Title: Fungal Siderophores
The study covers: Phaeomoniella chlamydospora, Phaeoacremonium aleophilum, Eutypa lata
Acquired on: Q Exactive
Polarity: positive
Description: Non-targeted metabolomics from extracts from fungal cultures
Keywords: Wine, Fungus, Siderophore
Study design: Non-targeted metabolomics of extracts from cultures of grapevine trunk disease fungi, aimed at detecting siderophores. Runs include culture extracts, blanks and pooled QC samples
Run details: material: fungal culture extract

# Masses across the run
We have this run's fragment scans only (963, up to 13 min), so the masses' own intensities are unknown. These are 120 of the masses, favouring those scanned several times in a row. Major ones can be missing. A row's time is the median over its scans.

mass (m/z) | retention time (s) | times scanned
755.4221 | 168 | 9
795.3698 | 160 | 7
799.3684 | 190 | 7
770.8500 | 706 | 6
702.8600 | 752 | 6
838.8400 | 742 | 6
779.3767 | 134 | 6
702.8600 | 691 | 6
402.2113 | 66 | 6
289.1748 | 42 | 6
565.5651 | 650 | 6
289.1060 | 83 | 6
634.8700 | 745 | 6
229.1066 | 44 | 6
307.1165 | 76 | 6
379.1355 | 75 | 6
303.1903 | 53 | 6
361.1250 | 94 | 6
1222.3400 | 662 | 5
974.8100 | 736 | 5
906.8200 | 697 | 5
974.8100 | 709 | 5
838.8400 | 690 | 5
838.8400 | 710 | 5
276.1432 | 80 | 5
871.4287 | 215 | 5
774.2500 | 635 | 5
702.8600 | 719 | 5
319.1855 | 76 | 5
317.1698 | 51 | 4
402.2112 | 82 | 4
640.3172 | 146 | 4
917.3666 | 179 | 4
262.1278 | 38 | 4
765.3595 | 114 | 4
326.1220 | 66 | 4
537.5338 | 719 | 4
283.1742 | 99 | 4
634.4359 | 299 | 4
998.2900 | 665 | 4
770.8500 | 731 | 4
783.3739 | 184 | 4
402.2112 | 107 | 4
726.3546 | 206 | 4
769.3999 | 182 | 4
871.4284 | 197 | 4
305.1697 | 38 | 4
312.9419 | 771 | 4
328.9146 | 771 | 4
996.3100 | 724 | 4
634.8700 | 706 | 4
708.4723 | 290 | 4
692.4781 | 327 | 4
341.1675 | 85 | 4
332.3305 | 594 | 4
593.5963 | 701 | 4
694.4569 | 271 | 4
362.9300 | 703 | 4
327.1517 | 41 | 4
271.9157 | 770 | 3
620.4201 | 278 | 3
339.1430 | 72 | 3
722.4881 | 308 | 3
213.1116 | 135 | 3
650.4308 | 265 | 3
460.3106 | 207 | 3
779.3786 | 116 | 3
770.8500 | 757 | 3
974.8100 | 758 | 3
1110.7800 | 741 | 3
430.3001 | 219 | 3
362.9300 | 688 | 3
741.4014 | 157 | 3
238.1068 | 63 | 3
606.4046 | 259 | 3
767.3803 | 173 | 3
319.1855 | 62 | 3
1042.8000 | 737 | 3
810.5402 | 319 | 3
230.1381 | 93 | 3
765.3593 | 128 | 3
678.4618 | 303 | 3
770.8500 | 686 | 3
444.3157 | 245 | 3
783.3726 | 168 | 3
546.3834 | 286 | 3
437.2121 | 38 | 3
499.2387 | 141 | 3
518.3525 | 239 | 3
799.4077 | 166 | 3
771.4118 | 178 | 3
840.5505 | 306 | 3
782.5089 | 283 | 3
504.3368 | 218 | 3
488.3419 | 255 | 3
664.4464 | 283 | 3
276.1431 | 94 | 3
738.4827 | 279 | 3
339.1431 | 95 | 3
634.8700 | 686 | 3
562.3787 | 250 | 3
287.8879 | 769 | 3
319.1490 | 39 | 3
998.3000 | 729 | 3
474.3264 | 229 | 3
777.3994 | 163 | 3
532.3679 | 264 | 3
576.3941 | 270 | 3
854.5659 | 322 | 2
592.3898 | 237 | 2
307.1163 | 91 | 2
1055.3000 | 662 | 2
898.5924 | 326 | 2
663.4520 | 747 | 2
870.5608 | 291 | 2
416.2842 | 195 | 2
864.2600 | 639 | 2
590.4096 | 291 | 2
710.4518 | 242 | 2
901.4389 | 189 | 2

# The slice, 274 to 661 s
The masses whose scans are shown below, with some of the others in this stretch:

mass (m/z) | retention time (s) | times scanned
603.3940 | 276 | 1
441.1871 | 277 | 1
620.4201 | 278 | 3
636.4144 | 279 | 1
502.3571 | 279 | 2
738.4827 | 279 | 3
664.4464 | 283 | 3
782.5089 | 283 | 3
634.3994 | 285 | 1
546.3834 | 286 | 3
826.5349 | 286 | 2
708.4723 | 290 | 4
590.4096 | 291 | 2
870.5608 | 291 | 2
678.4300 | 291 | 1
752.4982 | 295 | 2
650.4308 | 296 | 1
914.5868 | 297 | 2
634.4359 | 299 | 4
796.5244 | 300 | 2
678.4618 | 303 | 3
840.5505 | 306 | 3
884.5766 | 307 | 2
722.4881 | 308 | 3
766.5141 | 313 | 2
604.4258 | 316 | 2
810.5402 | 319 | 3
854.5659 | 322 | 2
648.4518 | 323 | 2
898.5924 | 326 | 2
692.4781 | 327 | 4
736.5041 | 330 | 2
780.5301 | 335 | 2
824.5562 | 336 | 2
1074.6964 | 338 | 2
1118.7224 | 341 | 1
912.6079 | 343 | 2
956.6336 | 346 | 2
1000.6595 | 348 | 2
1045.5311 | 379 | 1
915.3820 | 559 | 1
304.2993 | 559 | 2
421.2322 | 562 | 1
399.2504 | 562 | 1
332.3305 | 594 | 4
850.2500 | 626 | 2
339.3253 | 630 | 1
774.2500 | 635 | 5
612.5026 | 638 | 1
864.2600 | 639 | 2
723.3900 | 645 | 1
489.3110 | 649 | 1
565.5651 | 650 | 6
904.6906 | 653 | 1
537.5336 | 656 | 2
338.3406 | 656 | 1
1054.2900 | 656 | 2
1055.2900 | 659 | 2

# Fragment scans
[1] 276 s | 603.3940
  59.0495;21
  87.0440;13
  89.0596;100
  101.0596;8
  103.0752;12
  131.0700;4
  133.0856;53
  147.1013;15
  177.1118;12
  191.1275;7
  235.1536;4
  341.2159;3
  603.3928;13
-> [M+H]+ of C28H58O13; a weak lead is OCCOCCOCCOCCOCCOCCCCOCCCCOCCOCCOCCOCCOCCO or something close to it. Estimated probability 0.51.
Annotated peaks:
  m/z 59.0495 C3H7O+
  m/z 87.0440 C4H7O2+
  m/z 89.0596 C4H9O2+
  m/z 101.0596 C5H9O2+
  m/z 103.0752 C5H11O2+
  m/z 133.0856 C6H13O3+
  m/z 147.1013 C7H15O3+
  m/z 177.1118 C8H17O4+
  m/z 191.1275 C9H19O4+
  m/z 235.1536 C11H23O5+
  m/z 603.3928 precursor

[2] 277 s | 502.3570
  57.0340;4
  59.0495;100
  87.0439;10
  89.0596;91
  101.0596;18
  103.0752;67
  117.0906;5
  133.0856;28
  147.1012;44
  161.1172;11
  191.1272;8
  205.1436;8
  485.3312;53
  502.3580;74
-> Likely formula C23H48O10 ([M+NH4]+, ion C23H52NO10+). Estimated probability 0.97. Class: Organooxygen compounds.
Annotated peaks:
  m/z 59.0495 C3H7O+
  m/z 87.0439 C4H7O2+
  m/z 89.0596 C4H9O2+
  m/z 101.0596 C5H9O2+
  m/z 103.0752 C5H11O2+
  m/z 117.0906 C6H13O2+
  m/z 133.0856 C6H13O3+
  m/z 147.1012 C7H15O3+
  m/z 161.1172 C8H17O3+
  m/z 191.1272 C9H19O4+
  m/z 205.1436 C10H21O4+
  m/z 485.3312 C23H49O10+ (NH3 lost)
  m/z 502.3580 precursor
Chance of each structure for C23H48O10 [M+NH4]+:
  CCCCOCCOCCOCCOCCOCCOCCOCCOCCOCCOC (0.20)
  none of these (0.80)

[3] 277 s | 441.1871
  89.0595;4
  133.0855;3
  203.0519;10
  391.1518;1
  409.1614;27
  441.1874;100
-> Best ion formula, uncertain: C23H30NaO7+. Estimated probability 0.90.
Annotated peaks:
  m/z 89.0595 C4H9O2+
  m/z 133.0855 C6H13O3+
  m/z 203.0519 C6H12NaO6+
  m/z 409.1614 C22H26NaO6+ (CH4O lost)
  m/z 441.1874 precursor

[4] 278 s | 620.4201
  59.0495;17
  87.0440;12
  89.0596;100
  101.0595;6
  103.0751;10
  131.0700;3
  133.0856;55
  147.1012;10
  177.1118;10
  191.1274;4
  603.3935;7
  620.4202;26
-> Appears at about the same time as scan 1, and together they fit one molecule, C28H58O13, as [M+H]+ there and [M+NH4]+ here. So this ion is probably C28H62NO13+.
Annotated peaks:
  m/z 59.0495 C3H7O+
  m/z 87.0440 C4H7O2+
  m/z 89.0596 C4H9O2+
  m/z 101.0595 C5H9O2+
  m/z 103.0751 C5H11O2+
  m/z 133.0856 C6H13O3+
  m/z 147.1012 C7H15O3+
  m/z 177.1118 C8H17O4+
  m/z 191.1274 C9H19O4+
  m/z 603.3935 C28H59O13+ (NH3 lost)
  m/z 620.4202 precursor

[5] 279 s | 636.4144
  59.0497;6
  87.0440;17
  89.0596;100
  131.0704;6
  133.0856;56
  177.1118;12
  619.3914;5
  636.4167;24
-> Likely formula C28H58O14 ([M+NH4]+, ion C28H62NO14+). Estimated probability 0.93.
Annotated peaks:
  m/z 59.0497 C3H7O+
  m/z 87.0440 C4H7O2+
  m/z 89.0596 C4H9O2+
  m/z 131.0704 C6H11O3+
  m/z 133.0856 C6H13O3+
  m/z 177.1118 C8H17O4+
  m/z 636.4167 precursor
Chance of each structure for C28H58O14 [M+NH4]+:
  CCOCCOCCOCCOCCOCCOCCOCCOCCOCCOCCOCCOCCOCCO (0.19)
  OCCOCCOCCOCCOCCOCCOCCCCOCCOCCOCCOCCOCCOCCO (in silico) (0.13)
  none of these (0.68)

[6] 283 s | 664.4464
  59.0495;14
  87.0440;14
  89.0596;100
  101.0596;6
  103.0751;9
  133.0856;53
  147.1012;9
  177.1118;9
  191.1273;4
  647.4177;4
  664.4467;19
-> Likely formula C30H62O14 ([M+NH4]+, ion C30H66NO14+). Estimated probability 0.97.
Annotated peaks:
  m/z 59.0495 C3H7O+
  m/z 87.0440 C4H7O2+
  m/z 89.0596 C4H9O2+
  m/z 101.0596 C5H9O2+
  m/z 103.0751 C5H11O2+
  m/z 133.0856 C6H13O3+
  m/z 147.1012 C7H15O3+
  m/z 177.1118 C8H17O4+
  m/z 664.4467 precursor

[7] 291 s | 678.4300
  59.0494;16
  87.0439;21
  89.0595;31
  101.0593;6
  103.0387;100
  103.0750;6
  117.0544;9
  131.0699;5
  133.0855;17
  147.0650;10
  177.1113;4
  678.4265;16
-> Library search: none. Formula candidates: C36H60N3O9+, score 0.29. Fragments with one fitting formula: 147.0650 C6H11O4+, 133.0855 C6H13O3+, 117.0544 C5H9O3+, 103.0750 C5H11O2+, 103.0387 C4H7O3+, 101.0593 C5H9O2+, 89.0595 C4H9O2+, 87.0439 C4H7O2+, 59.0494 C3H7O+. Commonly read as 133.0855 (polyethylene glycol unit), 89.0595 (polyethylene glycol unit), though other structures fit.

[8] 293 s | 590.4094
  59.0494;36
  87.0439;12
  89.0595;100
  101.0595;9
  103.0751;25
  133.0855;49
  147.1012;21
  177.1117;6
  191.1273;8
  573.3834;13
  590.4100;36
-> Likely formula C27H56O12 ([M+NH4]+, ion C27H60NO12+). Estimated probability 0.97.
Annotated peaks:
  m/z 59.0494 C3H7O+
  m/z 87.0439 C4H7O2+
  m/z 89.0595 C4H9O2+
  m/z 101.0595 C5H9O2+
  m/z 103.0751 C5H11O2+
  m/z 133.0855 C6H13O3+
  m/z 147.1012 C7H15O3+
  m/z 177.1117 C8H17O4+
  m/z 191.1273 C9H19O4+
  m/z 573.3834 C27H57O12+ (NH3 lost)
  m/z 590.4100 precursor

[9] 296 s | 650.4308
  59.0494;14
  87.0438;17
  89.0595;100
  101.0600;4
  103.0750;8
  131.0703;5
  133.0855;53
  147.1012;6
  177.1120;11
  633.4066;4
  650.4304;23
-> Likely formula C29H60O14 ([M+NH4]+, ion C29H64NO14+). Estimated probability 0.92.
Annotated peaks:
  m/z 59.0494 C3H7O+
  m/z 87.0438 C4H7O2+
  m/z 89.0595 C4H9O2+
  m/z 103.0750 C5H11O2+
  m/z 131.0703 C6H11O3+
  m/z 133.0855 C6H13O3+
  m/z 147.1012 C7H15O3+
  m/z 177.1120 C8H17O4+
  m/z 650.4304 precursor

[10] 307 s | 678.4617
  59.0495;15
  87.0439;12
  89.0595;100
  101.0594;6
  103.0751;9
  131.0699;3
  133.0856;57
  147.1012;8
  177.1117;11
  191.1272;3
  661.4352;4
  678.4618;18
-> Likely formula C31H64O14 ([M+NH4]+, ion C31H68NO14+). Estimated probability 0.95.
Annotated peaks:
  m/z 59.0495 C3H7O+
  m/z 87.0439 C4H7O2+
  m/z 89.0595 C4H9O2+
  m/z 101.0594 C5H9O2+
  m/z 103.0751 C5H11O2+
  m/z 133.0856 C6H13O3+
  m/z 147.1012 C7H15O3+
  m/z 177.1117 C8H17O4+
  m/z 678.4618 precursor

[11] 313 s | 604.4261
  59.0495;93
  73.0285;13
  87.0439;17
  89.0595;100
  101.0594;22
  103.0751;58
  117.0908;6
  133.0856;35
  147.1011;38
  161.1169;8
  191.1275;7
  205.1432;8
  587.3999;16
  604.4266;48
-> Likely formula C28H58O12 ([M+NH4]+, ion C28H62NO12+). Estimated probability 0.94.
Annotated peaks:
  m/z 59.0495 C3H7O+
  m/z 73.0285 C3H5O2+
  m/z 87.0439 C4H7O2+
  m/z 89.0595 C4H9O2+
  m/z 101.0594 C5H9O2+
  m/z 103.0751 C5H11O2+
  m/z 117.0908 C6H13O2+
  m/z 133.0856 C6H13O3+
  m/z 147.1011 C7H15O3+
  m/z 161.1169 C8H17O3+
  m/z 191.1275 C9H19O4+
  m/z 205.1432 C10H21O4+
  m/z 587.3999 C28H59O12+ (NH3 lost)
  m/z 604.4266 precursor

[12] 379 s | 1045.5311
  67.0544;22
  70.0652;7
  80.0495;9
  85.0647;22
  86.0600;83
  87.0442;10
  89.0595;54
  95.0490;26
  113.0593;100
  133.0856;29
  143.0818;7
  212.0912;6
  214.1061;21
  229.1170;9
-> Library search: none. No confident formula. Fragments with one fitting formula: 133.0856 C6H13O3+, 113.0593 C6H9O2+, 95.0490 C6H7O+, 89.0595 C4H9O2+, 87.0442 C4H7O2+, 86.0600 C4H8NO+, 85.0647 C5H9O+, 80.0495 C5H6N+, 70.0652 C4H8N+, 67.0544 C5H7+. Commonly read as 133.0856 (polyethylene glycol unit), 89.0595 (polyethylene glycol unit), though other structures fit.

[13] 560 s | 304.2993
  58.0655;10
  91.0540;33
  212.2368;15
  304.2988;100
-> Benzododecinium, CCCCCCCCCCCC[N+](C)(C)Cc1ccccc1 or a close isomer (C21H38N, [M]+). Estimated probability 0.97. Class: Benzene and substituted derivatives.
Annotated peaks:
  m/z 58.0655 C3H8N+
  m/z 91.0540 C7H7+
  m/z 212.2368 C14H30N+ (C7H8 lost)
  m/z 304.2988 precursor

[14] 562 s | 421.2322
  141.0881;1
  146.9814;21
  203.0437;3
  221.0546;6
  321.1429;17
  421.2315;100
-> Likely formula C18H39O7P ([M+Na]+, ion C18H39NaO7P+). Estimated probability 1.00. Class: Organic phosphoric acids and derivatives.
Annotated peaks:
  m/z 141.0881 C6H14NaO2+
  m/z 146.9814 C2H5NaO4P+
  m/z 203.0437 C6H13NaO4P+
  m/z 221.0546 C6H15NaO5P+
  m/z 321.1429 C12H27NaO6P+
  m/z 421.2315 precursor
Chance of each structure for C18H39O7P [M+Na]+:
  Tri(butoxyethyl)phosphate, CCCCOCCOP(=O)(OCCOCCCC)OCCOCCCC (0.17)
  none of these (0.83)

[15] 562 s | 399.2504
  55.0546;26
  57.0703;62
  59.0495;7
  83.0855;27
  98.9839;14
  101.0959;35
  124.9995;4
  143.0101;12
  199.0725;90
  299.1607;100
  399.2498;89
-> Comes out with scan 14, and the two masses fit one molecule, C18H39O7P, as [M+Na]+ there and [M+H]+ here. C18H39O7P, seen as [M+H]+. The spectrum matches Tri(butoxyethyl)phosphate, CCCCOCCOP(=O)(OCCOCCCC)OCCOCCCC (MSI level 2). Regioisomers cannot be ruled out by MS2.
Annotated peaks:
  m/z 55.0546 C4H7+
  m/z 57.0703 C4H9+
  m/z 59.0495 C3H7O+
  m/z 83.0855 C6H11+
  m/z 98.9839 H4O4P+
  m/z 101.0959 C6H13O+
  m/z 124.9995 C2H6O4P+
  m/z 143.0101 C2H8O5P+
  m/z 199.0725 C6H16O5P+
  m/z 299.1607 C12H28O6P+
  m/z 399.2498 precursor

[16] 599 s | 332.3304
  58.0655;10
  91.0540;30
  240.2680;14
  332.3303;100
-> Benzyl-dimethyl-tetradecylammonium, CCCCCCCCCCCCCC[N+](C)(C)Cc1ccccc1 or a close isomer (C23H42N, [M]+). Estimated probability 0.97.
Annotated peaks:
  m/z 58.0655 C3H8N+
  m/z 91.0540 C7H7+
  m/z 240.2680 C16H34N+ (C7H8 lost)
  m/z 332.3303 precursor

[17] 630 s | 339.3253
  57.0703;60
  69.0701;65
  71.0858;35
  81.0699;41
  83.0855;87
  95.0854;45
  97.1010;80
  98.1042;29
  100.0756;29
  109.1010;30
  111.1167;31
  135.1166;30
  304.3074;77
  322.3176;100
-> Composition C22H43O2+; not identified further. Estimated probability 0.99.
Annotated peaks:
  m/z 57.0703 C4H9+
  m/z 69.0701 C5H9+
  m/z 71.0858 C5H11+
  m/z 81.0699 C6H9+
  m/z 83.0855 C6H11+
  m/z 95.0854 C7H11+
  m/z 97.1010 C7H13+
  m/z 109.1010 C8H13+
  m/z 111.1167 C8H15+
  m/z 135.1166 C10H15+

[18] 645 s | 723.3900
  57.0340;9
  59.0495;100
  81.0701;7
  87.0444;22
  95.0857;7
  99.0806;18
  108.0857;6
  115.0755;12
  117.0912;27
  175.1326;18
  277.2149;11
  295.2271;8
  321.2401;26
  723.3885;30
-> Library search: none. Formula candidates: C36H60NaO13+, score 0.21. Fragments with one fitting formula: 117.0912 C6H13O2+, 115.0755 C6H11O2+, 99.0806 C6H11O+, 95.0857 C7H11+, 87.0444 C4H7O2+, 81.0701 C6H9+, 59.0495 C3H7O+.

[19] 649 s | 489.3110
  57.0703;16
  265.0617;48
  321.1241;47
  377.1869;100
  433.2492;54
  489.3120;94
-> Likely formula C29H45O4P ([M+H]+, ion C29H46O4P+). Estimated probability 0.96.
Annotated peaks:
  m/z 57.0703 C4H9+
  m/z 265.0617 C13H14O4P+
  m/z 321.1241 C17H22O4P+
  m/z 377.1869 C21H30O4P+
  m/z 433.2492 C25H38O4P+ (C4H8 lost)
  m/z 489.3120 precursor

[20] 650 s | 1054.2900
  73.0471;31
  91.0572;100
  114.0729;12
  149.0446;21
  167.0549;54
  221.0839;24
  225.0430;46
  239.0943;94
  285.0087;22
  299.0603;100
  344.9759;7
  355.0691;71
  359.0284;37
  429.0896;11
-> Likely siloxane background ion. Estimated probability 0.95.

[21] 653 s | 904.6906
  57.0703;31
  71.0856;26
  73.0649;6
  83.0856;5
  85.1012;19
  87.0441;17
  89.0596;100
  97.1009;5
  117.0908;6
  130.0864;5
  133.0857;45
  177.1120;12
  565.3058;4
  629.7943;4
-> [M+NH4]+ of C46H94O15; a weak lead is CCCCCCCCCCCCCCCCCCOCCOCCOCCOCCOCCOCCOCCOCCOCCOCCOCCOCCOCCOCCO or something close to it. Estimated probability 0.63.
Annotated peaks:
  m/z 57.0703 C4H9+
  m/z 71.0856 C5H11+
  m/z 73.0649 C4H9O+
  m/z 83.0856 C6H11+
  m/z 85.1012 C6H13+
  m/z 87.0441 C4H7O2+
  m/z 89.0596 C4H9O2+
  m/z 97.1009 C7H13+
  m/z 117.0908 C6H13O2+
  m/z 133.0857 C6H13O3+
  m/z 177.1120 C8H17O4+

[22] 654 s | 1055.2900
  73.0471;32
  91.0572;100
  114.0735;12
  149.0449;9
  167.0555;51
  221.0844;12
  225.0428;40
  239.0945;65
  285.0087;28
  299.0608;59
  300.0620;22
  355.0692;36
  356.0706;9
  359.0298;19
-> Likely siloxane background ion. Estimated probability 0.95.

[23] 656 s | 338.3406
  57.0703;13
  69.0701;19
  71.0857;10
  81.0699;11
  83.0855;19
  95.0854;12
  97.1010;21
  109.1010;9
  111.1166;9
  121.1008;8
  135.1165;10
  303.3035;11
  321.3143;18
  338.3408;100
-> Lipid FA 22:1 amide (C22H43NO, [M+H]+), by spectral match.
Annotated peaks:
  m/z 57.0703 C4H9+
  m/z 69.0701 C5H9+
  m/z 71.0857 C5H11+
  m/z 81.0699 C6H9+
  m/z 83.0855 C6H11+
  m/z 95.0854 C7H11+
  m/z 97.1010 C7H13+
  m/z 109.1010 C8H13+
  m/z 111.1166 C8H15+
  m/z 121.1008 C9H13+
  m/z 135.1165 C10H15+
  m/z 303.3035 C22H39+ (H2O + NH3 lost)
  m/z 321.3143 C22H41O+ (NH3 lost)
  m/z 338.3408 precursor

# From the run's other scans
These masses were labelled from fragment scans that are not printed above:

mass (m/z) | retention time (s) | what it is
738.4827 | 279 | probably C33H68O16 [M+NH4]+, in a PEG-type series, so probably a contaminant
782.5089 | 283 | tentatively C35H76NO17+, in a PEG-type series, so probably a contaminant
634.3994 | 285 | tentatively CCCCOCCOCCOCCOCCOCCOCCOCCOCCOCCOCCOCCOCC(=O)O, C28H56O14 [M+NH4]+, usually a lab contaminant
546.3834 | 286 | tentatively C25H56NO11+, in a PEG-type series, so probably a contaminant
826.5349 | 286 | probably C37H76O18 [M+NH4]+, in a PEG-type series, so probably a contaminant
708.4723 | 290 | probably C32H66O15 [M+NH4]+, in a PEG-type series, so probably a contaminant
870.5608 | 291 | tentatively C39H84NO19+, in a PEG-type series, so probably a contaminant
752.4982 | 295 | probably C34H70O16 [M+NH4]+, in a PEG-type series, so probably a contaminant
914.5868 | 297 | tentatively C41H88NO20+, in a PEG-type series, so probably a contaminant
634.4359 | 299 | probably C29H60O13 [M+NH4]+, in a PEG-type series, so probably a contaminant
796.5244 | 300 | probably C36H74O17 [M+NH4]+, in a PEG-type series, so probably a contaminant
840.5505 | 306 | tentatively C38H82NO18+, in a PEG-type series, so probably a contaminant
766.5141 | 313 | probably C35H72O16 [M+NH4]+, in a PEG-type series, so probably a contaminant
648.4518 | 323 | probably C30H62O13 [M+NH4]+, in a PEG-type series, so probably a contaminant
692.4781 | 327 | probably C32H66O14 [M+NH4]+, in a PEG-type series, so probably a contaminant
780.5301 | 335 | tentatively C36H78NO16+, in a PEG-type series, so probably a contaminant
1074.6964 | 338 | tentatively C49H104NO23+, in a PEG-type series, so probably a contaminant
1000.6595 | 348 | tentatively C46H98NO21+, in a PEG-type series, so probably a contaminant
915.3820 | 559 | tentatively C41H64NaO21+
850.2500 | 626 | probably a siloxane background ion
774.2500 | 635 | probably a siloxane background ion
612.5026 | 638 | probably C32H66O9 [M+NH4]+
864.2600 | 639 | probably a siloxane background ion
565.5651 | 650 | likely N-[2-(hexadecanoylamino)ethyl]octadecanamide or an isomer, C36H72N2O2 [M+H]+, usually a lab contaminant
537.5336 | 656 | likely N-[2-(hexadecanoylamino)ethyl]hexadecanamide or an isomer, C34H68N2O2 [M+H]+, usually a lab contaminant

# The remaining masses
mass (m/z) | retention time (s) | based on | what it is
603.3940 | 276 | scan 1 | tentatively OCCOCCOCCOCCOCCOCCCCOCCCCOCCOCCOCCOCCOCCO or an isomer, C28H58O13 [M+H]+, usually a lab contaminant
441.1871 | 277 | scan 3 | tentatively C23H30NaO7+
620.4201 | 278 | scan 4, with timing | probably [M+NH4]+ of the molecule that gives 603.3940 (tentatively OCCOCCOCCOCCOCCOCCCCOCCCCOCCOCCOCCOCCOCCO or an isomer), usually a lab contaminant
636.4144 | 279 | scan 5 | probably C28H58O14 [M+NH4]+
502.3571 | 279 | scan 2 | probably C23H48O10 [M+NH4]+, in a PEG-type series, so probably a contaminant
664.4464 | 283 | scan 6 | probably C30H62O14 [M+NH4]+, in a PEG-type series, so probably a contaminant
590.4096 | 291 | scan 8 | probably C27H56O12 [M+NH4]+, in a PEG-type series, so probably a contaminant
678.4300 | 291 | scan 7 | unassigned
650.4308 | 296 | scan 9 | probably C29H60O14 [M+NH4]+, in a PEG-type series, so probably a contaminant
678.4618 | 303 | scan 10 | probably C31H64O14 [M+NH4]+, in a PEG-type series, so probably a contaminant
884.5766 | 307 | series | likely a PEG-type polymer or detergent, in a series with steps of C2H4O
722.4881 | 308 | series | likely a PEG-type polymer or detergent, in a series with steps of C2H4O
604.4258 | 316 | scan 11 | probably C28H58O12 [M+NH4]+, in a PEG-type series, so probably a contaminant
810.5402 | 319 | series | likely a PEG-type polymer or detergent, in a series with steps of C2H4O
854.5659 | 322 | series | likely a PEG-type polymer or detergent, in a series with steps of C2H4O
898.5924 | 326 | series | likely a PEG-type polymer or detergent, in a series with steps of C2H4O
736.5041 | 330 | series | likely a PEG-type polymer or detergent, in a series with steps of C2H4O
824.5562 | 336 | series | likely a PEG-type polymer or detergent, in a series with steps of C2H4O
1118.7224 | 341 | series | likely a PEG-type polymer or detergent, in a series with steps of C2H4O
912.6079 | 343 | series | likely a PEG-type polymer or detergent, in a series with steps of C2H4O
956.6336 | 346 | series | likely a PEG-type polymer or detergent, in a series with steps of C2H4O
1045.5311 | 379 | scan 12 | unassigned
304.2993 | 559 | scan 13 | Benzododecinium or an isomer, C21H38N [M]+, usually a lab contaminant
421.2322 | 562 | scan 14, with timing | probably [M+Na]+ of the molecule that gives 399.2504 (putatively Tri(butoxyethyl)phosphate), usually a lab contaminant
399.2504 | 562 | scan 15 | putatively Tri(butoxyethyl)phosphate, C18H39O7P [M+H]+, usually a lab contaminant
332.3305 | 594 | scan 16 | Benzyl-dimethyl-tetradecylammonium or an isomer, C23H42N [M]+, usually a lab contaminant
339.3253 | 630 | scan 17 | C22H43O2+
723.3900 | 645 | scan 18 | unassigned
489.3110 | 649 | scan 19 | probably C29H45O4P [M+H]+
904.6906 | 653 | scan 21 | tentatively CCCCCCCCCCCCCCCCCCOCCOCCOCCOCCOCCOCCOCCOCCOCCOCCOCCOCCOCCOCCO or an isomer, C46H94O15 [M+NH4]+, usually a lab contaminant
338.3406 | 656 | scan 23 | putatively FA 22:1 amide, C22H43NO [M+H]+, usually a lab contaminant
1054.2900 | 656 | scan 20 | probably a siloxane background ion
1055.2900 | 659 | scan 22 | probably a siloxane background ion

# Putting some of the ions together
- At 276 s, 2 masses probably come from one molecule, tentatively OCCOCCOCCOCCOCCOCCCCOCCCCOCCOCCOCCOCCOCCO or an isomer (C28H58O13), usually a lab contaminant: 603.3940 [M+H]+ and 620.4201 [M+NH4]+.
- At 562 s, 2 masses probably come from one molecule, putatively Tri(butoxyethyl)phosphate (C18H39O7P), usually a lab contaminant: 399.2504 [M+H]+ and 421.2322 [M+Na]+.